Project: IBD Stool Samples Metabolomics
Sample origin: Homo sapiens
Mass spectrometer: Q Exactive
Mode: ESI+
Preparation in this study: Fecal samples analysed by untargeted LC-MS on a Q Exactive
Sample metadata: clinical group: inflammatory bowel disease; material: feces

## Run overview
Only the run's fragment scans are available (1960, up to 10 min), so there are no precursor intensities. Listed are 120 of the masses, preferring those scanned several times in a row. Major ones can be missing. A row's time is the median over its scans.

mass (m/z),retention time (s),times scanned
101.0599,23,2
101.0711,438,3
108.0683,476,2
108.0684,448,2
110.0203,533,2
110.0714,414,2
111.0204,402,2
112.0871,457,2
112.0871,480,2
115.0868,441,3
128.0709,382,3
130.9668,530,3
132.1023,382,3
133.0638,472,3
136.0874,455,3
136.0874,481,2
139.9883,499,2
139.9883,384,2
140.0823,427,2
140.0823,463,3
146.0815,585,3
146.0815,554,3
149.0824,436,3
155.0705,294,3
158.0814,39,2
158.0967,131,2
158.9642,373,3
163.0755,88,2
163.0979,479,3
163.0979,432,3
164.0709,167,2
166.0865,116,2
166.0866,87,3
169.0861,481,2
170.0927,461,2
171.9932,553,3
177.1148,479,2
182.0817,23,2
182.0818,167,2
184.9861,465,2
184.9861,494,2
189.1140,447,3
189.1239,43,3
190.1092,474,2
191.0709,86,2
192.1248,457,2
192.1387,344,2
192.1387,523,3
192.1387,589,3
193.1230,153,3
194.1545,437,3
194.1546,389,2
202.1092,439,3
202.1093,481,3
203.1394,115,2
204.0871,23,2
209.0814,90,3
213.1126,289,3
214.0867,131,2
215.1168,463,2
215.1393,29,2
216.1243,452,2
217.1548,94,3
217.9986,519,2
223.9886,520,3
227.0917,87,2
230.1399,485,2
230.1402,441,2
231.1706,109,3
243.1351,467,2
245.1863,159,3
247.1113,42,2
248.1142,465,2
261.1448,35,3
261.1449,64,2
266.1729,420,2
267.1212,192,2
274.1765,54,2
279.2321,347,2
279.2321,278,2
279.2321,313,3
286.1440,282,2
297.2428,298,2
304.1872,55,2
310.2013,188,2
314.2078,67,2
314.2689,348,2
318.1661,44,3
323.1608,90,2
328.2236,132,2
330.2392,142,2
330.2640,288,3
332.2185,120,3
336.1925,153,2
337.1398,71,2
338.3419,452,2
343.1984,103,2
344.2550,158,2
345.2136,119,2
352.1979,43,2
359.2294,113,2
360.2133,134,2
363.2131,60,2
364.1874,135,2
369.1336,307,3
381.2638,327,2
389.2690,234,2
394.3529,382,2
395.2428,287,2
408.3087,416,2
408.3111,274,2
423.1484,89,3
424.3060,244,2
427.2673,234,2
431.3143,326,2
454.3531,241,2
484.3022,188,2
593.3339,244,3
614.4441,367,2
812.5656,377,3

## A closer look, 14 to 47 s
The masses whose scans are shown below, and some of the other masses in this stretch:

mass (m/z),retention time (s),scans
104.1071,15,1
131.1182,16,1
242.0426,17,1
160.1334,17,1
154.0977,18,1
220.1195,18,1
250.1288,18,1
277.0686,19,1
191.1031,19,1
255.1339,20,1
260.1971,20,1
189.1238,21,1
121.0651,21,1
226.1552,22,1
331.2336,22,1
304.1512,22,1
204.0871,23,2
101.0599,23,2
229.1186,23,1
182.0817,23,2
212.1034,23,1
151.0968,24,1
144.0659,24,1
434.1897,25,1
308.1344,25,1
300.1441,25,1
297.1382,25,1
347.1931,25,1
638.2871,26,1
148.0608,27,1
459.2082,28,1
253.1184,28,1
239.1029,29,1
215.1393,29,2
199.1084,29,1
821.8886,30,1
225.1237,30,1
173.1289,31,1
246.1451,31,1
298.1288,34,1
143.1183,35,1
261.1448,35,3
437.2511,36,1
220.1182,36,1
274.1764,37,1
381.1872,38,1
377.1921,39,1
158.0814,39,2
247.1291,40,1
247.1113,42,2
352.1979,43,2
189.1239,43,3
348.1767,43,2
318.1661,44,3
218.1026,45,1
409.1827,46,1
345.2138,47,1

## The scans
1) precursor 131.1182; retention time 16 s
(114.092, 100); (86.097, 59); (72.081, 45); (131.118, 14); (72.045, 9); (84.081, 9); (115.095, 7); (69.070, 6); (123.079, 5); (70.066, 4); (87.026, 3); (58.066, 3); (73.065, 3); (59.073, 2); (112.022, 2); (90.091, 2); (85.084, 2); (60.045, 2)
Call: The ion is C6H15N2O+. Class: Carboximidic acids and derivatives.
Peak assignments: 131.118 = C6H15N2O+ precursor; 114.092 = C6H12NO+ loss of NH3; 86.097 = C5H12N+ loss of CH3NO; 84.081 = C5H10N+ loss of CH5NO; 72.081 = C4H10N+ loss of C2H5NO; 72.045 = C3H6NO+ loss of C3H9N; 69.070 = C5H9+ loss of CH6N2O

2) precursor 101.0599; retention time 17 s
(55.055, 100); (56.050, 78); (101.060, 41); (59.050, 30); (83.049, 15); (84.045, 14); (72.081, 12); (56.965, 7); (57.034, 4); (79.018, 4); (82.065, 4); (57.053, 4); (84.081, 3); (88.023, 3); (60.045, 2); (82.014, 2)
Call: Likely formula C5H8O2 ([M+H]+, ion C5H9O2+).
Candidates for C5H8O2 [M+H]+, with the chance of each: 0.25 5-valerolactone, O=C1CCCCO1; 0.05 4-pentenoic acid, C=CCCC(=O)O; 0.05 Gamma-Valerolactone, CC1CCC(=O)O1; 0.03 Glutaraldehyde, O=CCCCC=O; 0.62 not listed
Peak assignments: 101.060 = C5H9O2+ precursor; 83.049 = C5H7O+ loss of H2O; 59.050 = C3H7O+ loss of C2H2O; 57.034 = C3H5O+ loss of C2H4O; 55.055 = C4H7+ loss of CH2O2

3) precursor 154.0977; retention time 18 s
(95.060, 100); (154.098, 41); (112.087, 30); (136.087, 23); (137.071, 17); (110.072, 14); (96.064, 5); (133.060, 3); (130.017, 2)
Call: Best structure, with high confidence: N-Acetylhistamine, CC(=O)NCCc1c[nH]cn1 (C7H11N3O, [M+H]+).
Candidates for C7H11N3O [M+H]+, with the chance of each: 0.92 N-Acetylhistamine, CC(=O)NCCc1c[nH]cn1; 0.08 not listed
Peak assignments: 154.098 = C7H12N3O+ precursor; 137.071 = C7H9N2O+ loss of NH3; 136.087 = C7H10N3+ loss of H2O; 112.087 = C5H10N3+ loss of C2H2O; 110.072 = C5H8N3+ loss of C2H4O; 95.060 = C5H7N2+ loss of C2H5NO

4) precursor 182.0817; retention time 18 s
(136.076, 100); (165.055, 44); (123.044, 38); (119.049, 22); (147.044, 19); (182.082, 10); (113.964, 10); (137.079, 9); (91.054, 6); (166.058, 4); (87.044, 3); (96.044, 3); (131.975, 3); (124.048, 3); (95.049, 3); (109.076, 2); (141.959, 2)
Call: C9H11NO3, seen as [M+H]+. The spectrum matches Tyrosine, NC(Cc1ccc(O)cc1)C(=O)O (MSI level 2). Class: Organic acids and derivatives / Carboxylic acids and derivatives.
Peak assignments: 182.082 = C9H12NO3+ precursor; 165.055 = C9H9O3+ loss of NH3; 147.044 = C9H7O2+ loss of H2O + NH3; 136.076 = C8H10NO+ loss of CH2O2; 123.044 = C7H7O2+ loss of C2H5NO; 119.049 = C8H7O+ loss of CH5NO2; 95.049 = C6H7O+ loss of C3H5NO2; 91.054 = C7H7+ loss of C2H5NO3

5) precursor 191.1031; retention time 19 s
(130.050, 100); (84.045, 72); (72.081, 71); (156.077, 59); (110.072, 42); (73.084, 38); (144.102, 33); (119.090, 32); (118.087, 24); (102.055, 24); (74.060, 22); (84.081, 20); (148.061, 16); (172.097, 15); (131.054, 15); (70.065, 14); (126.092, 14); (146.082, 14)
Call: Likely formula C7H14N2O4 ([M+H]+, ion C7H15N2O4+).
Peak assignments: 148.061 = C5H10NO4+ loss of C2H5N; 146.082 = C6H12NO3+ loss of CH3NO; 130.050 = C5H8NO3+ loss of C2H7NO; 118.087 = C5H12NO2+ loss of C2H3NO2; 102.055 = C4H8NO2+ loss of C3H7NO2; 84.081 = C5H10N+; 84.045 = C4H6NO+; 74.060 = C3H8NO+; 72.081 = C4H10N+; 70.065 = C4H8N+

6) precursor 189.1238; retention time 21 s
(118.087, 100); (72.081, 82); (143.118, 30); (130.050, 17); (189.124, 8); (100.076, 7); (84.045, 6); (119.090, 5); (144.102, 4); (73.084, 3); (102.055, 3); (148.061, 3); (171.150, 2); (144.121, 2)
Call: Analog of Gly-Val (CC(C)C(NC(=O)CN)C(=O)O); mass difference +14.0157, +CH2. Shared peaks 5, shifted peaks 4. Ion C8H17N2O3+, neutral C8H16N2O3. Reads as one more CH2 (methylated form or homolog). The formula is firmer than the structure.
Peak assignments: 189.124 = C8H17N2O3+ precursor; 144.102 = C7H14NO2+ loss of CH3NO; 143.118 = C7H15N2O+ loss of CH2O2; 118.087 = C5H12NO2+ loss of C3H5NO; 84.045 = C4H6NO+; 72.081 = C4H10N+

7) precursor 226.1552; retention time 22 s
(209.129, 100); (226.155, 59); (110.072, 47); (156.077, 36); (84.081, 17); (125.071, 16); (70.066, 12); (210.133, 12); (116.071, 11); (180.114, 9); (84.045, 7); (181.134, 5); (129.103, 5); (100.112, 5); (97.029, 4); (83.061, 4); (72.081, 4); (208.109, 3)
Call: Likely formula C11H19N3O2 ([M+H]+, ion C11H20N3O2+).
Candidates for C11H19N3O2 [M+H]+, with the chance of each: 0.11 NCCCCC1NC(=O)C2CCCN2C1=O; 0.05 1-[(2R)-piperidine-2-carbonyl]pyrrolidine-2-carboxamide, NC(=O)C1CCCN1C(=O)C1CCCCN1; 0.84 not listed
Peak assignments: 226.155 = C11H20N3O2+ precursor; 209.129 = C11H17N2O2+ loss of NH3; 181.134 = C10H17N2O+ loss of CH3NO; 180.114 = C9H14N3O+ loss of C2H6O; 156.077 = C6H10N3O2+ loss of C5H10; 129.103 = C6H13N2O+ loss of C5H7NO; 125.071 = C6H9N2O+; 116.071 = C5H10NO2+; 110.072 = C5H8N3+; 100.112 = C6H14N+; 97.029 = C5H5O2+; 84.081 = C5H10N+; 84.045 = C4H6NO+; 70.066 = C4H8N+

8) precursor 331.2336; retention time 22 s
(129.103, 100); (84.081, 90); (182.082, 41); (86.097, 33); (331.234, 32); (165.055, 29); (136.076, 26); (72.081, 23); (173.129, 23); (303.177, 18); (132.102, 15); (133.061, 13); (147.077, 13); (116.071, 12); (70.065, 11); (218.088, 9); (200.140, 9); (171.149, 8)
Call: Likely formula C15H30N4O4 ([M+H]+, ion C15H31N4O4+).
Candidates for C15H30N4O4 [M+H]+, with the chance of each: 0.18 Lys-Ala-Ile, CCC(C)C(NC(=O)C(C)NC(=O)C(N)CCCCN)C(=O)O; 0.04 Lys-Ala-Leu, CC(C)CC(NC(=O)C(C)NC(=O)C(N)CCCCN)C(=O)O; 0.78 not listed
Peak assignments: 331.234 = C15H31N4O4+ precursor; 200.140 = C9H18N3O2+; 182.082 = C9H12NO3+; 173.129 = C8H17N2O2+; 171.149 = C9H19N2O+; 165.055 = C9H9O3+; 147.077 = C5H11N2O3+; 136.076 = C8H10NO+; 133.061 = C4H9N2O3+; 132.102 = C6H14NO2+; 129.103 = C6H13N2O+; 116.071 = C5H10NO2+; 86.097 = C5H12N+; 84.081 = C5H10N+; 72.081 = C4H10N+; 70.065 = C4H8N+

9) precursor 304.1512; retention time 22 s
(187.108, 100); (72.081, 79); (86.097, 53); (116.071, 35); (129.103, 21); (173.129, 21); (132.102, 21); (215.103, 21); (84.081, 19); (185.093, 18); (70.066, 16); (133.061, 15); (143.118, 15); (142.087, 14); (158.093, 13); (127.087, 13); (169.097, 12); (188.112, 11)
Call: Likely formula C12H21N3O6 ([M+H]+, ion C12H22N3O6+).
Peak assignments: 215.103 = C9H15N2O4+ loss of C3H7NO2; 187.108 = C8H15N2O3+; 185.093 = C8H13N2O3+; 173.129 = C8H17N2O2+; 169.097 = C8H13N2O2+; 158.093 = C6H12N3O2+; 143.118 = C7H15N2O+; 142.087 = C7H12NO2+; 133.061 = C4H9N2O3+; 132.102 = C6H14NO2+; 129.103 = C6H13N2O+; 127.087 = C6H11N2O+; 116.071 = C5H10NO2+; 86.097 = C5H12N+; 84.081 = C5H10N+; 72.081 = C4H10N+; 70.066 = C4H8N+

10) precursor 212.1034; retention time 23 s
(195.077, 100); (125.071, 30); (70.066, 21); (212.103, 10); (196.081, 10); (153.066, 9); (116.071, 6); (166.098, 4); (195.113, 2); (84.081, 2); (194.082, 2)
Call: Likely formula C9H13N3O3 ([M+H]+, ion C9H14N3O3+). Class: Carboxylic acids and derivatives.
Candidates for C9H13N3O3 [M+H]+, with the chance of each: 0.21 NC(=O)CC1NC(=O)C2CCCN2C1=O (in silico); 0.79 not listed
Peak assignments: 212.103 = C9H14N3O3+ precursor; 195.077 = C9H11N2O3+ loss of NH3; 153.066 = C7H9N2O2+ loss of C2H5NO; 125.071 = C6H9N2O+ loss of C3H5NO2; 116.071 = C5H10NO2+ loss of C4H4N2O; 70.066 = C4H8N+

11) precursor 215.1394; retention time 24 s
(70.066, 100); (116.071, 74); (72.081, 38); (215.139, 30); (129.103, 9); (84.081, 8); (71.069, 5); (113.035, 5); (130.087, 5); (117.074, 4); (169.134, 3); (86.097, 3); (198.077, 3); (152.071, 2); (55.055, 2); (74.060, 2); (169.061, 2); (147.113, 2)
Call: C10H18N2O3, [M+H]+: Valylproline or an isomer (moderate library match). CC(C)C(N)C(=O)N1CCCC1C(=O)O The isomer H-Pro-Val-OH (CC(C)C(NC(=O)C1CCCN1)C(=O)O) fits about as well. (Organic acids and derivatives > Carboxylic acids and derivatives).
Peak assignments: 215.139 = C10H19N2O3+ precursor; 152.071 = C8H10NO2+; 147.113 = C6H15N2O2+ loss of C4H4O; 130.087 = C6H12NO2+ loss of C4H7NO; 129.103 = C6H13N2O+ loss of C4H6O2; 116.071 = C5H10NO2+ loss of C5H9NO; 86.097 = C5H12N+; 84.081 = C5H10N+; 74.060 = C3H8NO+; 72.081 = C4H10N+; 70.066 = C4H8N+; 55.055 = C4H7+

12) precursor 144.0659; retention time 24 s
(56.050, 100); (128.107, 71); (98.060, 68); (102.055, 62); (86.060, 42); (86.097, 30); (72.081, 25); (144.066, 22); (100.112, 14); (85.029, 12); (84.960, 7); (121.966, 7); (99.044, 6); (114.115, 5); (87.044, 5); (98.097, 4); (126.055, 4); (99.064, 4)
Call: The ion is C6H10NO3+. May be an in-source fragment.
Peak assignments: 144.066 = C6H10NO3+ precursor; 126.055 = C6H8NO2+ loss of H2O; 102.055 = C4H8NO2+ loss of C2H2O; 99.044 = C5H7O2+ loss of CH3NO; 98.060 = C5H8NO+ loss of CH2O2; 87.044 = C4H7O2+ loss of C2H3NO; 86.060 = C4H8NO+ loss of C2H2O2; 85.029 = C4H5O2+ loss of C2H5NO; 72.081 = C4H10N+ loss of C2O3; 56.050 = C3H6N+ loss of C3H4O3

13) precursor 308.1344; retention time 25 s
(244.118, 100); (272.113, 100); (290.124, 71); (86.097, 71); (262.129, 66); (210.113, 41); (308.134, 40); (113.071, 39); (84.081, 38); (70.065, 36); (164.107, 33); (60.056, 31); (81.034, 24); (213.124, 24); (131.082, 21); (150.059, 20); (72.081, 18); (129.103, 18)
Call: Likely formula C12H21NO8 ([M+H]+, ion C12H22NO8+). Class: Carboxylic acids and derivatives.
Peak assignments: 308.134 = C12H22NO8+ precursor; 290.124 = C12H20NO7+ loss of H2O; 272.113 = C12H18NO6+ loss of 2 H2O; 262.129 = C11H20NO6+ loss of CH2O2; 244.118 = C11H18NO5+ loss of CH2O2 + H2O; 210.113 = C11H16NO3+; 164.107 = C10H14NO+; 86.097 = C5H12N+; 84.081 = C5H10N+; 81.034 = C5H5O+; 72.081 = C4H10N+; 70.065 = C4H8N+

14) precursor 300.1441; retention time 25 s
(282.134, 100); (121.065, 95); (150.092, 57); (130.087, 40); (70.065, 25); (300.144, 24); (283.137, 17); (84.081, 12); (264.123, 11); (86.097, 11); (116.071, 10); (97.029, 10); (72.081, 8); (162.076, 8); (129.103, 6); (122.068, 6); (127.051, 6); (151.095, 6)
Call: Likely formula C14H21NO6 ([M+H]+, ion C14H22NO6+).
Candidates for C14H21NO6 [M+H]+, with the chance of each: 0.07 OCC1OC(O)(CNCCc2ccc(O)cc2)C(O)C1O (in silico); 0.07 O=C(CNCCc1ccc(O)cc1)C(O)C(O)C(O)CO (in silico); 0.86 not listed
Peak assignments: 300.144 = C14H22NO6+ precursor; 282.134 = C14H20NO5+ loss of H2O; 264.123 = C14H18NO4+ loss of 2 H2O; 162.076 = C6H12NO4+; 150.092 = C9H12NO+; 130.087 = C6H12NO2+; 121.065 = C8H9O+; 116.071 = C5H10NO2+; 97.029 = C5H5O2+; 86.097 = C5H12N+; 84.081 = C5H10N+; 72.081 = C4H10N+; 70.065 = C4H8N+

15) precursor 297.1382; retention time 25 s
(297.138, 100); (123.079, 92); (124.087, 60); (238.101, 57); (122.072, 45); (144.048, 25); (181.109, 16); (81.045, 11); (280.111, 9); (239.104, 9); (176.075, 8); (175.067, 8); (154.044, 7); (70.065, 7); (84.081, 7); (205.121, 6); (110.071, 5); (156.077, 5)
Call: Best ion formula, uncertain: C13H21N4O2S+.
Peak assignments: 297.138 = C13H21N4O2S+ precursor; 238.101 = C11H16N3OS+ loss of C2H5NO; 181.109 = C8H13N4O+; 176.075 = C7H14NO2S+; 156.077 = C6H10N3O2+; 154.044 = C6H8N3S+; 144.048 = C6H10NOS+; 124.087 = C6H10N3+; 123.079 = C6H9N3+•; 122.072 = C6H8N3+; 110.071 = C5H8N3+; 84.081 = C5H10N+; 81.045 = C4H5N2+; 70.065 = C4H8N+

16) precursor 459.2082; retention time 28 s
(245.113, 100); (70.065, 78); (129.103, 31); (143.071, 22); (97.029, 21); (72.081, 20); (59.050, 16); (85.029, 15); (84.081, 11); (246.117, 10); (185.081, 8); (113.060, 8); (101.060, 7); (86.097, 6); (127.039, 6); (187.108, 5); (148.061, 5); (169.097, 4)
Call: The ion is C19H31N4O9+. Class: Polypeptides.
Peak assignments: 245.113 = C10H17N2O5+; 187.108 = C8H15N2O3+; 185.081 = C9H13O4+; 169.097 = C8H13N2O2+; 148.061 = C5H10NO4+; 143.071 = C7H11O3+; 129.103 = C6H13N2O+; 127.039 = C6H7O3+; 113.060 = C6H9O2+; 101.060 = C5H9O2+; 97.029 = C5H5O2+; 86.097 = C5H12N+; 85.029 = C4H5O2+; 84.081 = C5H10N+; 72.081 = C4H10N+; 70.065 = C4H8N+; 59.050 = C3H7O+

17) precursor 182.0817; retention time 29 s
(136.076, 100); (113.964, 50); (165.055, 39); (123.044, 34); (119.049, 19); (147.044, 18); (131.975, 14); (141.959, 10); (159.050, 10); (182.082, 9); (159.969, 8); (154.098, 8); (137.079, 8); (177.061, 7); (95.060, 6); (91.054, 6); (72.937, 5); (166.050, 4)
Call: The ion is C9H12NO3+. Class: Carboxylic acids and derivatives. May be an in-source fragment.
Peak assignments: 182.082 = C9H12NO3+ precursor; 166.050 = C8H8NO3+ loss of CH4; 165.055 = C9H9O3+ loss of NH3; 147.044 = C9H7O2+ loss of H2O + NH3; 136.076 = C8H10NO+ loss of CH2O2; 123.044 = C7H7O2+ loss of C2H5NO; 119.049 = C8H7O+ loss of CH5NO2; 91.054 = C7H7+ loss of C2H5NO3

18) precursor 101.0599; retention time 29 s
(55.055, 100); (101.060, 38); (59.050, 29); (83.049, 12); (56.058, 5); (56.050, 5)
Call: The ion is C5H9O2+.
Peak assignments: 101.060 = C5H9O2+ precursor; 83.049 = C5H7O+ loss of H2O; 59.050 = C3H7O+ loss of C2H2O; 55.055 = C4H7+ loss of CH2O2

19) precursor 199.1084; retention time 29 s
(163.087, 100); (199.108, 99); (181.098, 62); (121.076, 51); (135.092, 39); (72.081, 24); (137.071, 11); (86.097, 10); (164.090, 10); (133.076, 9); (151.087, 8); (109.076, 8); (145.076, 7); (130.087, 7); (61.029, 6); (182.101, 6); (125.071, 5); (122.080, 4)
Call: Likely formula C9H14N2O3 ([M+H]+, ion C9H15N2O3+).
Candidates for C9H14N2O3 [M+H]+, with the chance of each: 0.36 2-Methyl-3-(2',3',4'-trihydroxybutyl)pyrazine, Cc1nccnc1CC(O)C(O)CO; 0.13 4-(6-methylpyrazin-2-yl)butane-1,2,3-triol, Cc1cncc(CC(O)C(O)CO)n1; 0.51 not listed
Peak assignments: 199.108 = C9H15N2O3+ precursor; 181.098 = C9H13N2O2+ loss of H2O; 163.087 = C9H11N2O+ loss of 2 H2O; 151.087 = C8H11N2O+ loss of CH4O2; 145.076 = C9H9N2+ loss of 3 H2O; 137.071 = C7H9N2O+ loss of C2H6O2; 135.092 = C8H11N2+ loss of CH2O2 + H2O; 133.076 = C8H9N2+; 130.087 = C6H12NO2+ loss of C3H3NO; 125.071 = C6H9N2O+ loss of C3H6O2; 121.076 = C7H9N2+ loss of C2H6O3; 109.076 = C6H9N2+ loss of C3H6O3; 86.097 = C5H12N+; 72.081 = C4H10N+; 61.029 = C2H5O2+

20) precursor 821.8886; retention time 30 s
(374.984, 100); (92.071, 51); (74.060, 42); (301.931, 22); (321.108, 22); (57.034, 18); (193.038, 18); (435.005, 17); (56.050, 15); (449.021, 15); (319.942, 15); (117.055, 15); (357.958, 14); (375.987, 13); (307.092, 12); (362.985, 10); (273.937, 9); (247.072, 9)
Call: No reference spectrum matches. Formula: undetermined. By mass alone: 117.055 C5H9O3+, 92.071 C3H10NO2+, 74.060 C3H8NO+, 57.034 C3H5O+, 56.050 C3H6N+.

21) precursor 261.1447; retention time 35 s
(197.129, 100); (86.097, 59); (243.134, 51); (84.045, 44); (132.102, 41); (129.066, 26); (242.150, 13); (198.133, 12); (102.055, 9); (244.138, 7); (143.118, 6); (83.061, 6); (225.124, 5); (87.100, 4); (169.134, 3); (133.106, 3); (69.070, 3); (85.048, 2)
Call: The ion is C11H21N2O5+. Class: Carboxylic acids and derivatives.
Peak assignments: 243.134 = C11H19N2O4+ loss of H2O; 225.124 = C11H17N2O3+ loss of 2 H2O; 197.129 = C10H17N2O2+ loss of CH2O2 + H2O; 143.118 = C7H15N2O+; 132.102 = C6H14NO2+; 129.066 = C5H9N2O2+; 102.055 = C4H8NO2+; 86.097 = C5H12N+; 84.045 = C4H6NO+; 83.061 = C4H7N2+

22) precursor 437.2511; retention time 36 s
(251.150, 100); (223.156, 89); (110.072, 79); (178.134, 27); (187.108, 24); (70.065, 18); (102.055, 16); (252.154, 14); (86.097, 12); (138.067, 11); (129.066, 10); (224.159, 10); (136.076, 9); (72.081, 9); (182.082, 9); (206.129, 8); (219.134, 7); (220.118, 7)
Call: Likely formula C20H32N6O5 ([M+H]+, ion C20H33N6O5+). Class: Polypeptides.
Candidates for C20H32N6O5 [M+H]+, with the chance of each: 0.09 CCC(C)C(NC(=O)C(N)Cc1cnc[nH]1)C(=O)N1CCCC1C(=O)NC(C)C(=O)O (in silico); 0.04 CC(C)CC(NC(=O)C(N)Cc1cnc[nH]1)C(=O)N1CCCC1C(=O)NC(C)C(=O)O (in silico); 0.87 not listed
Peak assignments: 251.150 = C12H19N4O2+; 223.156 = C11H19N4O+; 220.118 = C9H18NO5+; 219.134 = C9H19N2O4+; 206.129 = C11H16N3O+; 187.108 = C8H15N2O3+; 182.082 = C9H12NO3+; 178.134 = C10H16N3+; 138.067 = C6H8N3O+; 136.076 = C8H10NO+; 129.066 = C5H9N2O2+; 110.072 = C5H8N3+; 102.055 = C4H8NO2+; 86.097 = C5H12N+; 72.081 = C4H10N+; 70.065 = C4H8N+

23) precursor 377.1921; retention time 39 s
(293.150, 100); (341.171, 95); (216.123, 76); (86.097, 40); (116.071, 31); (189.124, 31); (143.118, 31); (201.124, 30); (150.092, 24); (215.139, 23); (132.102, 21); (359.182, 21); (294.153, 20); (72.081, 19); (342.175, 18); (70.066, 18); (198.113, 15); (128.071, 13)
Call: Likely formula C16H28N2O8 ([M+H]+, ion C16H29N2O8+). Class: Carboxylic acids and derivatives.
Peak assignments: 359.182 = C16H27N2O7+ loss of H2O; 341.171 = C16H25N2O6+ loss of 2 H2O; 293.150 = C15H21N2O4+; 216.123 = C10H18NO4+; 215.139 = C10H19N2O3+; 201.124 = C9H17N2O3+; 198.113 = C10H16NO3+; 189.124 = C8H17N2O3+; 150.092 = C9H12NO+; 143.118 = C7H15N2O+; 132.102 = C6H14NO2+; 128.071 = C6H10NO2+; 116.071 = C5H10NO2+; 86.097 = C5H12N+; 72.081 = C4H10N+; 70.066 = C4H8N+

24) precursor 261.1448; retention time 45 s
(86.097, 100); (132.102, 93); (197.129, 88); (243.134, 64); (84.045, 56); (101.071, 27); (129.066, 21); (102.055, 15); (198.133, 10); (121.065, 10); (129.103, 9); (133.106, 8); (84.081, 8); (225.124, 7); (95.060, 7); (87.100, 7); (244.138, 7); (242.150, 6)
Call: Likely formula C11H20N2O5 ([M+H]+, ion C11H21N2O5+). Class: Carboxylic acids and derivatives.
Candidates for C11H20N2O5 [M+H]+, with the chance of each: 0.43 glutamylisoleucine, CCC(C)C(NC(=O)C(N)CCC(=O)O)C(=O)O; 0.03 Glu-Leu, CC(C)CC(NC(=O)C(N)CCC(=O)O)C(=O)O; 0.03 gamma-Glu-Ile, CCC(C)C(NC(=O)CCC(N)C(=O)O)C(=O)O; 0.51 not listed
Peak assignments: 243.134 = C11H19N2O4+ loss of H2O; 225.124 = C11H17N2O3+ loss of 2 H2O; 197.129 = C10H17N2O2+ loss of CH2O2 + H2O; 132.102 = C6H14NO2+; 129.103 = C6H13N2O+; 129.066 = C5H9N2O2+; 121.065 = C8H9O+; 102.055 = C4H8NO2+; 101.071 = C4H9N2O+; 95.060 = C5H7N2+; 86.097 = C5H12N+; 84.081 = C5H10N+; 84.045 = C4H6NO+

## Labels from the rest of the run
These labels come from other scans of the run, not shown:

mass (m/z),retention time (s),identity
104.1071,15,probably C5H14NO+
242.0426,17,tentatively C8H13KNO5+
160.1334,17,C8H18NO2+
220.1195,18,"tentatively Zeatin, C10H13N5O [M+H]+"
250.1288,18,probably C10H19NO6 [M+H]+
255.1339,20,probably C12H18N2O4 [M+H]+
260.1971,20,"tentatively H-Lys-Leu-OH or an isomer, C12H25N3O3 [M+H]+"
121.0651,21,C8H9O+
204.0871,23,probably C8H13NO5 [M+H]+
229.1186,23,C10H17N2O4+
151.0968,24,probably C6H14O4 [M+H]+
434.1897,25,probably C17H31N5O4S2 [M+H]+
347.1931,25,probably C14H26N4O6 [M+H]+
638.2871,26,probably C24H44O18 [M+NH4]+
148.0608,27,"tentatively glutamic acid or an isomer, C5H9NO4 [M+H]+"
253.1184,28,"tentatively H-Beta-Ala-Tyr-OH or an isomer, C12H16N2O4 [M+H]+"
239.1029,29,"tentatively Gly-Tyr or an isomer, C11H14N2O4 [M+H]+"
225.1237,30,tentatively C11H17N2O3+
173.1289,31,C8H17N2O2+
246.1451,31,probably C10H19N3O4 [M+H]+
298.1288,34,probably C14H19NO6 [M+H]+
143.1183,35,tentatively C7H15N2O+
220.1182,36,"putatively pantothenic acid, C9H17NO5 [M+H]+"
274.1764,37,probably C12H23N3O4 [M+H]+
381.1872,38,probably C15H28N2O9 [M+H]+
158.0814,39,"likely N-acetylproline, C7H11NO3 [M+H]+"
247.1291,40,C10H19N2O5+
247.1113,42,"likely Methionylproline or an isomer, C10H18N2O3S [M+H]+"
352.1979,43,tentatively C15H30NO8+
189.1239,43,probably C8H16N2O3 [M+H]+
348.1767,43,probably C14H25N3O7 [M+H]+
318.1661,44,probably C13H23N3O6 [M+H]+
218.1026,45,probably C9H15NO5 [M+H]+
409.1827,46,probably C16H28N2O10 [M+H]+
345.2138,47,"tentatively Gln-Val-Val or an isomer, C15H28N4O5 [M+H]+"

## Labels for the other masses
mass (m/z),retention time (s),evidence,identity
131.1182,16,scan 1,C6H15N2O+
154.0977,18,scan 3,"N-Acetylhistamine, C7H11N3O [M+H]+"
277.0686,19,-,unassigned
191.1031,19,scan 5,probably C7H14N2O4 [M+H]+
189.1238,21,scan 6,C8H17N2O3+
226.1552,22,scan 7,probably C11H19N3O2 [M+H]+
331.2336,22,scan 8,probably C15H30N4O4 [M+H]+
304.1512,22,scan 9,probably C12H21N3O6 [M+H]+
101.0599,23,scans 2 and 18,probably C5H8O2 [M+H]+
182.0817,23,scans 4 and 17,"putatively Tyrosine, C9H11NO3 [M+H]+"
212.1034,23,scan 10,probably C9H13N3O3 [M+H]+
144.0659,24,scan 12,C6H10NO3+
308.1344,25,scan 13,probably C12H21NO8 [M+H]+
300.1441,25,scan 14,probably C14H21NO6 [M+H]+
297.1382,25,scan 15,tentatively C13H21N4O2S+
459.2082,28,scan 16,C19H31N4O9+
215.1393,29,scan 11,"tentatively Valylproline or an isomer, C10H18N2O3 [M+H]+"
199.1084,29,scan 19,probably C9H14N2O3 [M+H]+
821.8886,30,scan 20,unassigned
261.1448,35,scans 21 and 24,probably C11H20N2O5 [M+H]+
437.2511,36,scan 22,probably C20H32N6O5 [M+H]+
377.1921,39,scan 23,probably C16H28N2O8 [M+H]+